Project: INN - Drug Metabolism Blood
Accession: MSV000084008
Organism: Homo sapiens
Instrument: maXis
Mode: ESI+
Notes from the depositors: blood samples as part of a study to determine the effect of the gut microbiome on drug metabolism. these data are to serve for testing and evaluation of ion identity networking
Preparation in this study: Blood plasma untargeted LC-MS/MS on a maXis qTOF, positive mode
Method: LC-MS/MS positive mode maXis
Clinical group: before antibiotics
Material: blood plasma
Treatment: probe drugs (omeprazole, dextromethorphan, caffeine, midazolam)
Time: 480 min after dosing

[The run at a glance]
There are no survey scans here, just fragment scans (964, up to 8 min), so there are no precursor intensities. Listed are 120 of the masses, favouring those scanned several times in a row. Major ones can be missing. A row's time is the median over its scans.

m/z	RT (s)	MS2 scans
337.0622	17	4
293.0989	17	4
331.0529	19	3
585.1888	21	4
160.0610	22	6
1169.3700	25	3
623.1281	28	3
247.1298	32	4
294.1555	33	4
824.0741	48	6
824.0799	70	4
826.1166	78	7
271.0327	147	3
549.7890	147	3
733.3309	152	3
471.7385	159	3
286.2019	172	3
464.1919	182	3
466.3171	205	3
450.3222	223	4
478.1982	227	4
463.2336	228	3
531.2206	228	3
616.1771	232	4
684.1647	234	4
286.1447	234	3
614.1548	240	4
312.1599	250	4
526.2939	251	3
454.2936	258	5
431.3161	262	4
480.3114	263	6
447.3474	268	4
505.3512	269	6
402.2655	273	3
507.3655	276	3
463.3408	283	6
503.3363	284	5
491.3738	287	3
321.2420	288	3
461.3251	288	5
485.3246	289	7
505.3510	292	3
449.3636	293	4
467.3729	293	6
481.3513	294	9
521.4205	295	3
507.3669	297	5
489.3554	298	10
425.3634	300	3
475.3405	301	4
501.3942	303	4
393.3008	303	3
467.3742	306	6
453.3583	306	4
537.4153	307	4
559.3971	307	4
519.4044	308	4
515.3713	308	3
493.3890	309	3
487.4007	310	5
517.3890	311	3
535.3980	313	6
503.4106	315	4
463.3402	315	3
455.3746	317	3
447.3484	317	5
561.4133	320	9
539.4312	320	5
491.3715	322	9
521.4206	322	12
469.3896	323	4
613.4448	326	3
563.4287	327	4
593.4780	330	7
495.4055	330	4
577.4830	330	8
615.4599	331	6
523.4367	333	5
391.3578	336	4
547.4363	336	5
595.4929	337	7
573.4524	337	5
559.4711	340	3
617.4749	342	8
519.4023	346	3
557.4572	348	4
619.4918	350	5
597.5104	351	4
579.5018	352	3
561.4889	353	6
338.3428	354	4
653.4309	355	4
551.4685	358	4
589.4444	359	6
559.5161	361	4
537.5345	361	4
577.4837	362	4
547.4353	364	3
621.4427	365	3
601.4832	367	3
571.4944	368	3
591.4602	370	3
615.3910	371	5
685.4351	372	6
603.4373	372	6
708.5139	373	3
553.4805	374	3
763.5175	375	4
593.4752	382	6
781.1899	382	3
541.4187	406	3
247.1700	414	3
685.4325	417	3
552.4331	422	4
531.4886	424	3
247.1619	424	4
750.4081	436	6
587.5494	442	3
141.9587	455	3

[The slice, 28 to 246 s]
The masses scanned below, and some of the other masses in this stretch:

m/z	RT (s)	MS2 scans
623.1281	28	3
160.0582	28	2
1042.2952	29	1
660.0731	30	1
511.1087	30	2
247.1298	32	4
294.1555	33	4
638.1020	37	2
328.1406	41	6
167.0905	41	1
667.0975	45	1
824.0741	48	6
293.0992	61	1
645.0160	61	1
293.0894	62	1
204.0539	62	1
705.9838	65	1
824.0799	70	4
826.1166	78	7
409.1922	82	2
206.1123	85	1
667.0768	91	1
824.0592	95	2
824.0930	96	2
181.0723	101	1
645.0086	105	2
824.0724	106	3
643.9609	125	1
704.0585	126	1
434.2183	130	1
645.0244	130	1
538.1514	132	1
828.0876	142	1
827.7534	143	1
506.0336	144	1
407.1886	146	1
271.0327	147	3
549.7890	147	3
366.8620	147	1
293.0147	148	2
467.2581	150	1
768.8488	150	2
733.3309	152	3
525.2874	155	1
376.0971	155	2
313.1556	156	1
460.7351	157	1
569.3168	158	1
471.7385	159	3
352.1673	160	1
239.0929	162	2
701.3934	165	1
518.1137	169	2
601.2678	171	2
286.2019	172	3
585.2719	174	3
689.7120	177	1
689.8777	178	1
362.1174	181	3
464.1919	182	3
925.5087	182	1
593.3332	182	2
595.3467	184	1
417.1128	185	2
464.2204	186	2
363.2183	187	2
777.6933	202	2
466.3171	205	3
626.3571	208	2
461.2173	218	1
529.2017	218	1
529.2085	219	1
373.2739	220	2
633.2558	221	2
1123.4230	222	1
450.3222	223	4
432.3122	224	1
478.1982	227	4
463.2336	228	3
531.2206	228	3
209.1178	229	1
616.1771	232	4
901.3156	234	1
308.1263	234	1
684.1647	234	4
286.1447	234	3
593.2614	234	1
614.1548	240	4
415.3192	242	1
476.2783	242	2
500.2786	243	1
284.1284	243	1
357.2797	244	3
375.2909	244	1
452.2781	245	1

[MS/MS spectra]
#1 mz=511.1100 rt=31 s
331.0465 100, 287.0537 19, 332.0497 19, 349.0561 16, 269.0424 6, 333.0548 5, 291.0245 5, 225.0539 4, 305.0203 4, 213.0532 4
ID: Precursor loses C6H10O5 to 349.0561, C6H12O6 to 331.0465.

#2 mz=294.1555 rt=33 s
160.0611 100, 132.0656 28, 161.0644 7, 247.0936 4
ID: Likely formula C12H23NO7 ([M+H]+, ion C12H24NO7+). Confidence 0.77. Class: Carboxylic acids and derivatives.
Fragment ions: 160.0611: C6H10NO4+ | 132.0656: C5H10NO3+

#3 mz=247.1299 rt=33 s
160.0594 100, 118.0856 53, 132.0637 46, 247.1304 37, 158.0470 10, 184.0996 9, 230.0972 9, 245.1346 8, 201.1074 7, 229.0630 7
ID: The ion is C10H19N2O5+. Confidence 0.94. Class: Carboxylic acids and derivatives. This scan alone may not settle the call.
Fragment ions: 247.1304: precursor | 160.0594: C6H10NO4+ loss of C4H9NO | 132.0637: C5H10NO3+ | 118.0856: C5H12NO2+

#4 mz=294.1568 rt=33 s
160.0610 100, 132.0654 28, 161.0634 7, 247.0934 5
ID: Likely formula C12H23NO7 ([M+H]+, ion C12H24NO7+). Confidence 0.77. Class: Carboxylic acids and derivatives.
Fragment ions: 160.0610: C6H10NO4+ | 132.0654: C5H10NO3+

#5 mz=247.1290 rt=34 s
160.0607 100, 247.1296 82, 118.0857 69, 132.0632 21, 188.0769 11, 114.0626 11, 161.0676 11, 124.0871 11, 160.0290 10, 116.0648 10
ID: The ion is C10H19N2O5+. Confidence 0.94. Class: Carboxylic acids and derivatives. This scan alone may not settle the call.
Fragment ions: 247.1296: precursor | 160.0607: C6H10NO4+ loss of C4H9NO | 118.0857: C5H12NO2+

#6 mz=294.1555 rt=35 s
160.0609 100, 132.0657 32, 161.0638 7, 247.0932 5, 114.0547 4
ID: Likely formula C12H23NO7 ([M+H]+, ion C12H24NO7+). Confidence 0.77. Class: Carboxylic acids and derivatives.
Fragment ions: 160.0609: C6H10NO4+ | 132.0657: C5H10NO3+

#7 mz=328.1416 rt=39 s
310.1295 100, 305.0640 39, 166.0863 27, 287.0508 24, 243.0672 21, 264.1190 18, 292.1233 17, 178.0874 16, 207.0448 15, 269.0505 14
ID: Best ion formula, uncertain: C15H22NO7+. Confidence 0.61.
Structure candidates for C15H21NO7 [M+H]+, most likely first: O=CC(NC(Cc1ccccc1)C(=O)O)C(O)C(O)C(O)CO 0.11 | something else 0.89
Fragment ions: 310.1295: C15H20NO6+ loss of H2O | 243.0672: C14H11O4+ | 178.0874: C10H12NO2+ | 166.0863: C9H12NO2+

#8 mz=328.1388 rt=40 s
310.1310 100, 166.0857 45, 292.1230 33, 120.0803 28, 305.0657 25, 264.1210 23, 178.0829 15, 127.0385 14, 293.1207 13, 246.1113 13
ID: Likely formula C15H21NO7 ([M+H]+, ion C15H22NO7+). Confidence 0.95.
Fragment ions: 310.1310: C15H20NO6+ loss of H2O | 264.1210: C14H18NO4+ loss of CH2O2 + H2O | 246.1113: C14H16NO3+ | 166.0857: C9H12NO2+ | 127.0385: C6H7O3+ | 120.0803: C8H10N+

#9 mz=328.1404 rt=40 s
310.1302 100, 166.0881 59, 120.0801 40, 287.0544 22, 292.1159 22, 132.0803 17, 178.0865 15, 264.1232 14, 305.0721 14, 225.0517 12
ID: Likely formula C15H21NO7 ([M+H]+, ion C15H22NO7+). Confidence 0.89. Class: Carboxylic acids and derivatives.
Fragment ions: 310.1302: C15H20NO6+ loss of H2O | 292.1159: C15H18NO5+ loss of 2 H2O | 264.1232: C14H18NO4+ loss of CH2O2 + H2O | 178.0865: C10H12NO2+ | 166.0881: C9H12NO2+ | 132.0803: C9H10N+ | 120.0801: C8H10N+

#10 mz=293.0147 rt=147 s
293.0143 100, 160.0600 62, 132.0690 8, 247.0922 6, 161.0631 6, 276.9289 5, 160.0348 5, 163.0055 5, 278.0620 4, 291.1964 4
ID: [M+Na]+ of C9H10N4O2S2, probably sulfamethizole, Cc1nnc(NS(=O)(=O)c2ccc(N)cc2)s1. Another ion of the same compound would help confirm this. Confidence 0.87.

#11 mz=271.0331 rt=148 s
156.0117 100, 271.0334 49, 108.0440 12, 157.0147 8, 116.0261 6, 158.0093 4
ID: Comes out with scan 10, and together they fit one molecule, C9H10N4O2S2, as [M+Na]+ there and [M+H]+ here. [M+H]+, C9H10N4O2S2, Cc1nnc(NS(=O)(=O)c2ccc(N)cc2)s1, sulfamethizole [level 2].
Fragment ions: 271.0334: precursor | 158.0093: C6H8NS2+ | 156.0117: C6H6NO2S+ (piece *S(=O)(=O)c1ccc(N)cc1) | 108.0440: C6H6NO+

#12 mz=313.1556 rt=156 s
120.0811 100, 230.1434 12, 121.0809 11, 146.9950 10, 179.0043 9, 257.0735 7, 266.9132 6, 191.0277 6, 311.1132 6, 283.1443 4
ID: [M+H]+ of C18H20N2O3; a weak lead is Phe-Phe, NC(Cc1ccccc1)C(=O)NC(Cc1ccccc1)C(=O)O or something close to it. Confidence 0.61. Class: Carboxylic acids and derivatives.
Fragment ions: 120.0811: C8H10N+

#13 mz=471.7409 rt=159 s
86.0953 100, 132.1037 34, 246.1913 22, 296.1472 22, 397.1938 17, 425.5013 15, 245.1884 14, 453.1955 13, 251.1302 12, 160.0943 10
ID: By mass alone: 132.1037 C6H14NO2+, 86.0953 C5H12N+. Often a marker: 86.0953 (leucine or isoleucine immonium); isomers are possible.

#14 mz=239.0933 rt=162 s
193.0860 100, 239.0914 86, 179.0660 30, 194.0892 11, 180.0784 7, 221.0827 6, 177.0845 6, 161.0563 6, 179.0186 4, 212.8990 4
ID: Likely formula C12H14O5 ([M+H]+, ion C12H15O5+). This scan alone may not settle the call. Confidence 0.90.
Structure candidates for C12H14O5 [M+H]+, most likely first: 3-carboxy-4-methyl-5-propylene-2-furanpropanoic acid, CC=Cc1oc(CCC(=O)O)c(C(=O)O)c1C 0.32 | 3,4-dimethyl-5-carboxyethyl-2-furanacrylic acid, Cc1c(C=CC(=O)O)oc(CCC(=O)O)c1C 0.13 | CC1=CC(=O)C(CC(=O)O)(CC(=O)O)C(C)=C1 0.03 | CC1=CC=C(C)C(CC(=O)O)(CC(=O)O)C1=O 0.03 | something else 0.49
Fragment ions: 239.0914: precursor | 221.0827: C12H13O4+ loss of H2O | 193.0860: C11H13O3+ loss of CH2O2

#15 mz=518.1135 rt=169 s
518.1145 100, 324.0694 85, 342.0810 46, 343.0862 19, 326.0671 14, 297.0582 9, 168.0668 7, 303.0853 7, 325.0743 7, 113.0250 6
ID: Best ion formula, uncertain: C24H22ClFN3O7+. Confidence 0.58.
Structure candidates for C24H21ClFN3O7 [M+H]+, most likely first: 1-hydroxymidazolam beta-glucuronide, O=C(O)C1OC(OCc2ncc3n2-c2ccc(Cl)cc2C(c2ccccc2F)=NC3)C(O)C(O)C1O 0.32 | 4-hydroxymidazolam beta-glucuronide, Cc1ncc2n1-c1ccc(Cl)cc1C(c1ccccc1F)=NC2OC1OC(C(=O)O)C(O)C(O)C1O 0.13 | O=C(O)C1OC(OCc2cnc3n2-c2ccc(Cl)cc2C(c2ccccc2F)=NC3)C(O)C(O)C1O 0.09 | something else 0.46
Fragment ions: 518.1145: precursor | 342.0810: C18H14ClFN3O+

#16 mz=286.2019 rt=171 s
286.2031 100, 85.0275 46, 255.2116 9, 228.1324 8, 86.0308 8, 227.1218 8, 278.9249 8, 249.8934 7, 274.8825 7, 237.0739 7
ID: The ion is C15H28NO4+.

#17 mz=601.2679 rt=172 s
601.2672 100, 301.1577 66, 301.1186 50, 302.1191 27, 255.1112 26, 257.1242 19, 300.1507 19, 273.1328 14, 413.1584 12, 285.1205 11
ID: Best ion formula, uncertain: C33H37N4O7+. This scan alone may not settle the call. Confidence 0.75.
Fragment ions: 601.2672: precursor | 302.1191: C20H16NO2+ | 301.1186: C16H17N2O4+ | 300.1507: C20H18N3+ | 257.1242: C10H17N4O4+

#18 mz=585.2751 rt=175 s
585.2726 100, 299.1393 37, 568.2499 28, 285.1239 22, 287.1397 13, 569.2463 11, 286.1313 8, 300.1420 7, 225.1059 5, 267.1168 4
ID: Best ion formula, uncertain: C33H37N4O6+. This scan alone may not settle the call. Confidence 0.83.
Structure candidates for C33H36N4O6 [M+H]+, most likely first: C=CC1=C(C)C(=O)NC1=Cc1[nH]c(Cc2[nH]c(C=C3NC(=O)C(C)=C3C=C)c(C)c2CCC(=O)O)c(CCC(=O)O)c1C 0.06 | C=Cc1c(O)[nH]c(=Cc2[nH]c(Cc3[nH]c(C=c4[nH]c(O)c(C=C)c4=C)c(C)c3CCC(=O)O)c(CCC(=O)O)c2C)c1=C 0.05 | C=Cc1c(Cc2[nH]c(C=c3[nH]c(O)c(CCC(=O)O)c3=C)c(C)c2C=C)[nH]c(C=c2[nH]c(O)c(CCC(=O)O)c2=C)c1C 0.03 | something else 0.86
Fragment ions: 585.2726: precursor | 569.2463: C32H33N4O6+ loss of CH4 | 568.2499: C33H34N3O6+ loss of NH3 | 299.1393: C17H19N2O3+ | 285.1239: C16H17N2O3+ | 267.1168: C21H15+ | 225.1059: C7H17N2O6+

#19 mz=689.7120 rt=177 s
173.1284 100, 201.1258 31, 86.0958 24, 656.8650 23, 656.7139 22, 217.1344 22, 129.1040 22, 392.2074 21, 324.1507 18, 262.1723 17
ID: By mass alone: 129.1040 C6H13N2O+, 86.0958 C5H12N+. Often a marker: 86.0958 (leucine or isoleucine immonium); isomers are possible.

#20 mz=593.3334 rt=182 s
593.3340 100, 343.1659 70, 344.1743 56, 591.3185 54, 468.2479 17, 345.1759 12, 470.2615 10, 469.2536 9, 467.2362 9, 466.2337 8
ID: Likely formula C33H44N4O6 ([M+H]+, ion C33H45N4O6+). Confidence 0.86. Class: Tetrapyrroles and derivatives.
Structure candidates for C33H44N4O6 [M+H]+, most likely first: CCC1=C(C)C(=O)NC1CC1=NC(=Cc2[nH]c(CC3NC(=O)C(CC)C3C)c(C)c2CCC(=O)O)C(CCC(=O)O)=C1C (in silico) 0.12 | CCC=C(C)C(Cc1[nH]c(C=C2N=C(CC3NC(=O)C(C)=C3CC)C(C)=C2CCC(=O)O)c(CCC(=O)O)c1C)NC=O 0.04 | something else 0.84
Fragment ions: 593.3340: precursor | 470.2615: C26H36N3O5+ | 467.2362: C30H31N2O3+ | 344.1743: C22H22N3O+

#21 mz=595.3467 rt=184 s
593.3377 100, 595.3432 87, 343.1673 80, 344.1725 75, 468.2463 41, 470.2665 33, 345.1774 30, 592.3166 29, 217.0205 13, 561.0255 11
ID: Best ion formula, uncertain: C33H45N4O6+. The selected precursor is its M+2 isotope peak. Confidence 0.61.

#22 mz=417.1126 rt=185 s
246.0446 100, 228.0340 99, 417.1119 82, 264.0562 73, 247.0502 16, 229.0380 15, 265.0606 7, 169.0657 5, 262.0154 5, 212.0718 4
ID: Candidate ion formulas, none certain: C20H21N2O6S+ 0.08.

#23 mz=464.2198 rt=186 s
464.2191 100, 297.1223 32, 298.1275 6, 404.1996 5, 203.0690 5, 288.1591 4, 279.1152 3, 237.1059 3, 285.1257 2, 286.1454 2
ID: Precursor loses C2H4O2 to 404.1996. Candidate ion formulas, none certain: C24H35NO6P+ 0.12.

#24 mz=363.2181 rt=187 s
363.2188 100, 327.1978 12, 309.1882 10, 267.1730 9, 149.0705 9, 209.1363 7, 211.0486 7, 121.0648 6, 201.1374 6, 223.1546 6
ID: Likely formula C21H30O5 ([M+H]+, ion C21H31O5+).

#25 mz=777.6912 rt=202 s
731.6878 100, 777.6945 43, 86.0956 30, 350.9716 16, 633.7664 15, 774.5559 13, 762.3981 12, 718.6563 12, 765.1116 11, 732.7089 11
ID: Precursor loses CH2O2 to 731.6878. By mass alone: 86.0956 C5H12N+. Often a marker: 86.0956 (leucine or isoleucine immonium); isomers are possible.

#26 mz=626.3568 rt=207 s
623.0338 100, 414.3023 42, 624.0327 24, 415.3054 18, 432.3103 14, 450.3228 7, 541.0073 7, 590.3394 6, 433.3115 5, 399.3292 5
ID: Likely formula C32H51NO11 ([M+H]+, ion C32H52NO11+). Much of the strong signal is not assigned to this ion.

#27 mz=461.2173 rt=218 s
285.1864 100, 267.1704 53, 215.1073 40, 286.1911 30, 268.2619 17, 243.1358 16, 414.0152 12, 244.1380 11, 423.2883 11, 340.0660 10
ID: Best ion formula, uncertain: C25H33O8+. Confidence 0.82.
Fragment ions: 285.1864: C19H25O2+ | 243.1358: C16H19O2+ | 215.1073: C14H15O2+

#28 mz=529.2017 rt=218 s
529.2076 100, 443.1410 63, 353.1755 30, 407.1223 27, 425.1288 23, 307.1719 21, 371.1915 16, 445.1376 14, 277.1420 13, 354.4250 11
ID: The ion is C26H34NaO10+. This scan alone may not settle the call.

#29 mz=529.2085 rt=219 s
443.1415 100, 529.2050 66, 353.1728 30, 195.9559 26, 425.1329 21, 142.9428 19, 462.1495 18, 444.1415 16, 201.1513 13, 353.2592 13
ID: The ion is C26H34NaO10+. This scan alone may not settle the call. Confidence 0.92.
Fragment ions: 529.2050: precursor | 353.1728: C20H26NaO4+

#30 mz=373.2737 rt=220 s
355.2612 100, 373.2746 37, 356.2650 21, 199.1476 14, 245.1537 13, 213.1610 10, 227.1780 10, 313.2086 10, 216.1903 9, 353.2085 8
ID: The ion is C24H37O3+. Confidence 0.97.
Fragment ions: 373.2746: precursor | 355.2612: C24H35O2+ loss of H2O | 245.1537: C16H21O2+ | 227.1780: C17H23+ | 199.1476: C15H19+

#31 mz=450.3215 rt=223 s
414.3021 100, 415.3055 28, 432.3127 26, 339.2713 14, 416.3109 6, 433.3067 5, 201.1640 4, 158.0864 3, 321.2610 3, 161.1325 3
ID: [M+H]+ of C26H43NO5. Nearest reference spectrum Glycoursodeoxycholic acid, CC(CCC(=O)NCC(=O)O)C1CCC2C3C(O)CC4CC(O)CCC4(C)C3CCC12C; the fit is partial, so an isomer is as likely. Could also be Glycohyodeoxycholic acid (CC(CCC(=O)NCC(=O)O)C1CCC2C3CC(O)C4CC(O)CCC4(C)C3CCC12C). Compound class: Steroids and steroid derivatives.
Fragment ions: 432.3127: C26H42NO4+ loss of H2O | 414.3021: C26H40NO3+ loss of 2 H2O | 339.2713: C24H35O+ | 201.1640: C15H21+

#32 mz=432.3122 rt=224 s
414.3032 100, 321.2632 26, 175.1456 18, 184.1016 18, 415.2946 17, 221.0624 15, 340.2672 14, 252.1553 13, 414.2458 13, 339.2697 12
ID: Appears at about the same time as scan 31, and the two masses fit one molecule, C26H43NO5, as [M+H]+ there and [M+H-H2O]+ here. That would make the ion C26H42NO4+.
Fragment ions: 414.3032: C26H40NO3+ loss of H2O | 340.2672: C23H34NO+ loss of C3H8O3 | 339.2697: C24H35O+ loss of C2H7NO3

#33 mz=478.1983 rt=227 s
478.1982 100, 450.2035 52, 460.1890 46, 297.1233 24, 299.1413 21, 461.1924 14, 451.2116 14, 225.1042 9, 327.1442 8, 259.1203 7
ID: Best ion formula, uncertain: C26H28N3O6+. Confidence 0.68.
Fragment ions: 478.1982: precursor | 460.1890: C26H26N3O5+ loss of H2O | 450.2035: C25H28N3O5+ loss of CO | 297.1233: C17H17N2O3+ | 225.1042: C14H13N2O+

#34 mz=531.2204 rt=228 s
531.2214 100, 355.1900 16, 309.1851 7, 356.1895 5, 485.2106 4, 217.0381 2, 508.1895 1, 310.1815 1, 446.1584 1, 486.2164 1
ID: Best ion formula, uncertain: C26H36NaO10+. Confidence 0.81.
Fragment ions: 531.2214: precursor | 485.2106: C25H34NaO8+ loss of CH2O2

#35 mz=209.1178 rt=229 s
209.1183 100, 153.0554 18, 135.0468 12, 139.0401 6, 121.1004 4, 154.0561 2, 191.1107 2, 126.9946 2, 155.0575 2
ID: The ion is C12H17O3+. This scan alone may not settle the call. Confidence 0.98.
Fragment ions: 209.1183: precursor | 153.0554: C8H9O3+ loss of C4H8 | 139.0401: C7H7O3+ loss of C5H10 | 121.1004: C9H13+ loss of C3H4O3

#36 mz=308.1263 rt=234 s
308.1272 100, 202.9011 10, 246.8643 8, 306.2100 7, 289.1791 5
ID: The ion is C17H19NNaO3+. Another ion of the same compound would help confirm this.

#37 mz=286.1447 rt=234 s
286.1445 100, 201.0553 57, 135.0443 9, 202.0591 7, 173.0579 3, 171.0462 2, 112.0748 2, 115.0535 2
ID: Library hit: Piperine; C17H19NO3; [M+H]+; O=C(C=CC=Cc1ccc2c(c1)OCO2)N1CCCCC1. (Alkaloids and derivatives).
Fragment ions: 286.1445: precursor | 201.0553: C12H9O3+ (piece *C(=O)C=CC=Cc1ccc2c(c1)OCO2) | 173.0579: C11H9O2+ (piece *C=CC=Cc1ccc2c(c1)OCO2) | 135.0443: C8H7O2+ | 115.0535: C9H7+ | 112.0748: C6H10NO+ (piece *C(=O)N1CCCCC1)

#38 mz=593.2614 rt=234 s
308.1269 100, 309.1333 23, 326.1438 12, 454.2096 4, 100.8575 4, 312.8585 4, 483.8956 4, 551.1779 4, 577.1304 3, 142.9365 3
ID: Comes out with scan 37, and together they fit one molecule, C17H19NO3, as [M+H]+ there and [2M+Na]+ here. So this ion is probably C34H38N2NaO6+.

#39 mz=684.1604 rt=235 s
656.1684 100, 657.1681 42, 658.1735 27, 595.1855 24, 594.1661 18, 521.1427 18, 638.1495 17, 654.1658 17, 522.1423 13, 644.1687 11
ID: Precursor loses CO to 656.1684, CH2O2 to 638.1495.

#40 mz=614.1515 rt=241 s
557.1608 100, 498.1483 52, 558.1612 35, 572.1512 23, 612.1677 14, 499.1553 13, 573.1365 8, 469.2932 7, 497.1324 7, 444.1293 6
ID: Candidate ion formulas, none certain: C22H32NO19+ 0.12.

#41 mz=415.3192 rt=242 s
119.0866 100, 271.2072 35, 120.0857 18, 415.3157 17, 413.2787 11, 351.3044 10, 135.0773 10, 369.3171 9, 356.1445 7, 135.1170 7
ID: Best ion formula, uncertain: C27H43O3+. Confidence 0.70.
Fragment ions: 369.3171: C26H41O+ loss of CH2O2 | 351.3044: C26H39+ loss of CH2O2 + H2O | 271.2072: C19H27O+ | 135.1170: C10H15+ | 119.0866: C9H11+

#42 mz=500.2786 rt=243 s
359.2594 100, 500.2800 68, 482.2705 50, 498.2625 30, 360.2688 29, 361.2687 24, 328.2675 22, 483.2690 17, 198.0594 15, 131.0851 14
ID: A weak lead: LPE 20:5, C25H42NO7P, [M+H]+. Confidence 0.58.
Fragment ions: 500.2800: precursor | 482.2705: C25H41NO6P+ loss of H2O | 360.2688: C19H39NO3P+ | 359.2594: C23H35O3+ | 131.0851: C10H11+

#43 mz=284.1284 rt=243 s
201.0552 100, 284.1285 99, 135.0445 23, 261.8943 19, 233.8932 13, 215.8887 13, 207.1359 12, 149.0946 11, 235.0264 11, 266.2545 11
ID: Best ion formula, uncertain: C17H18NO3+. Confidence 0.65.
Fragment ions: 284.1285: precursor | 201.0552: C12H9O3+ loss of C5H9N | 149.0946: C10H13O+ | 135.0445: C8H7O2+

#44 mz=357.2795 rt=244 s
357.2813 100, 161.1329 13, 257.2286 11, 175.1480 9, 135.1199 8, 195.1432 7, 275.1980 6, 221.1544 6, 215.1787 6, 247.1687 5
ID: Best ion formula, uncertain: C24H37O2+. Confidence 0.85. Class: Steroids and steroid derivatives.
Fragment ions: 357.2813: precursor | 275.1980: C18H27O2+ loss of C6H10 | 257.2286: C19H29+ | 247.1687: C16H23O2+ | 221.1544: C14H21O2+ | 215.1787: C16H23+ | 175.1480: C13H19+ | 161.1329: C12H17+

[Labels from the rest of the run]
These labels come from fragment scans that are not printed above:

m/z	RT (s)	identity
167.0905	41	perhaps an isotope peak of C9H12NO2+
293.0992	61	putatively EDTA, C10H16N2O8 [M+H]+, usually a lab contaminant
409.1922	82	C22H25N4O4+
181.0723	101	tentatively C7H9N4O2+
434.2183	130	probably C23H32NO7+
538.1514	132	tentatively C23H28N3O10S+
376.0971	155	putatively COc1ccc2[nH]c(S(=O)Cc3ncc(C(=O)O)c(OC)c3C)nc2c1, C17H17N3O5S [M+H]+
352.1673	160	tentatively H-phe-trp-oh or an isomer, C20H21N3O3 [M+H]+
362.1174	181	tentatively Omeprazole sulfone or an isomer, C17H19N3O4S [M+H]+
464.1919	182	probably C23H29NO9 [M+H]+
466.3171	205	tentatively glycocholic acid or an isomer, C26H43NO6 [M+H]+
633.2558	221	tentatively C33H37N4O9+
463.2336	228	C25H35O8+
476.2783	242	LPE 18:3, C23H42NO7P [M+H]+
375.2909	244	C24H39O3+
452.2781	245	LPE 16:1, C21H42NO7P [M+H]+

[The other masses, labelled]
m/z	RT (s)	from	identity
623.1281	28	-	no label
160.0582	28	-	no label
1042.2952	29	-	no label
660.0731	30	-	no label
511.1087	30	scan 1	no label
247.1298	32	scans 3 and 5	probably C10H19N2O5+
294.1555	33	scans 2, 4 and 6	probably C12H23NO7 [M+H]+
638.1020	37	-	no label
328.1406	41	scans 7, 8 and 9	probably C15H21NO7 [M+H]+
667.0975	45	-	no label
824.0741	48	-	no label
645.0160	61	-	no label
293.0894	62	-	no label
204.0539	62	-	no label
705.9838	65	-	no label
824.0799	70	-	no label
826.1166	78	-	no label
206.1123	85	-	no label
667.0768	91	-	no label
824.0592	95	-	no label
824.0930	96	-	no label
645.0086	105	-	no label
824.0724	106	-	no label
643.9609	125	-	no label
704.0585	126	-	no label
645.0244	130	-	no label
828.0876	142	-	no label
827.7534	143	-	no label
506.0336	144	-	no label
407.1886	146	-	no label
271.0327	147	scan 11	putatively sulfamethizole, C9H10N4O2S2 [M+H]+, often an added standard
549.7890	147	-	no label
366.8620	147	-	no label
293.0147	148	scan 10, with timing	probably [M+Na]+ of the molecule that gives 271.0327 (putatively sulfamethizole), often an added standard
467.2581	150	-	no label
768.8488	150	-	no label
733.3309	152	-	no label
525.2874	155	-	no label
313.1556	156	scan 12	tentatively Phe-Phe or an isomer, C18H20N2O3 [M+H]+
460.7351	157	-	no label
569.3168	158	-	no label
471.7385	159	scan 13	no label
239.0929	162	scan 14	probably C12H14O5 [M+H]+
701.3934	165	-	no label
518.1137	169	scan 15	tentatively C24H22ClFN3O7+
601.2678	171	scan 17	tentatively C33H37N4O7+
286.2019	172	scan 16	probably C15H28NO4+
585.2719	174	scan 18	tentatively C33H37N4O6+
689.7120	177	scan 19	no label
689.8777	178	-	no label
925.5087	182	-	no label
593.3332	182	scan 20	probably C33H44N4O6 [M+H]+
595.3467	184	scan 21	perhaps an isotope peak of C33H45N4O6+
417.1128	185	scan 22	no label
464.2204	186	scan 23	no label
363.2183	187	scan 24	probably C21H30O5 [M+H]+
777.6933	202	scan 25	no label
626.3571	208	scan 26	probably C32H51NO11 [M+H]+ (the spectrum may be mixed)
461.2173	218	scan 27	tentatively C25H33O8+
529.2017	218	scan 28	probably C26H34NaO10+
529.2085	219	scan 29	probably C26H34NaO10+
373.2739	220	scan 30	C24H37O3+
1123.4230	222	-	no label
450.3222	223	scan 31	tentatively Glycoursodeoxycholic acid or an isomer, C26H43NO5 [M+H]+
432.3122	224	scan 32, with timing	probably [M+H-H2O]+ of the molecule that gives 450.3222 (tentatively Glycoursodeoxycholic acid or an isomer)
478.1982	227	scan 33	tentatively C26H28N3O6+
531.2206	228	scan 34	tentatively C26H36NaO10+
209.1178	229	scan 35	probably C12H17O3+
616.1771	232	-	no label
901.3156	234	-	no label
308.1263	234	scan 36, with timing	probably [M+Na]+ of the molecule that gives 286.1447 (putatively Piperine)
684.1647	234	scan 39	no label
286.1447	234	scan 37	putatively Piperine, C17H19NO3 [M+H]+
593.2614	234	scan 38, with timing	probably [2M+Na]+ of the molecule that gives 286.1447 (putatively Piperine)
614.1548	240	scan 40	no label
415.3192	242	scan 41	tentatively C27H43O3+
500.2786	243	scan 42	tentatively LPE 20:5, C25H42NO7P [M+H]+
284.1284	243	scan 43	tentatively C17H18NO3+
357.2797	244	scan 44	tentatively C24H37O2+

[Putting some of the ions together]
- At 147 s, 2 masses probably come from one molecule, putatively sulfamethizole (C9H10N4O2S2), often an added standard: 271.0327 [M+H]+ and 293.0147 [M+Na]+.
- At 223 s, 2 masses probably come from one molecule, tentatively Glycoursodeoxycholic acid or an isomer (C26H43NO5): 450.3222 [M+H]+ and 432.3122 [M+H-H2O]+.
- At 234 s, 3 masses probably come from one molecule, putatively Piperine (C17H19NO3): 286.1447 [M+H]+, 308.1263 [M+Na]+ and 593.2614 [2M+Na]+.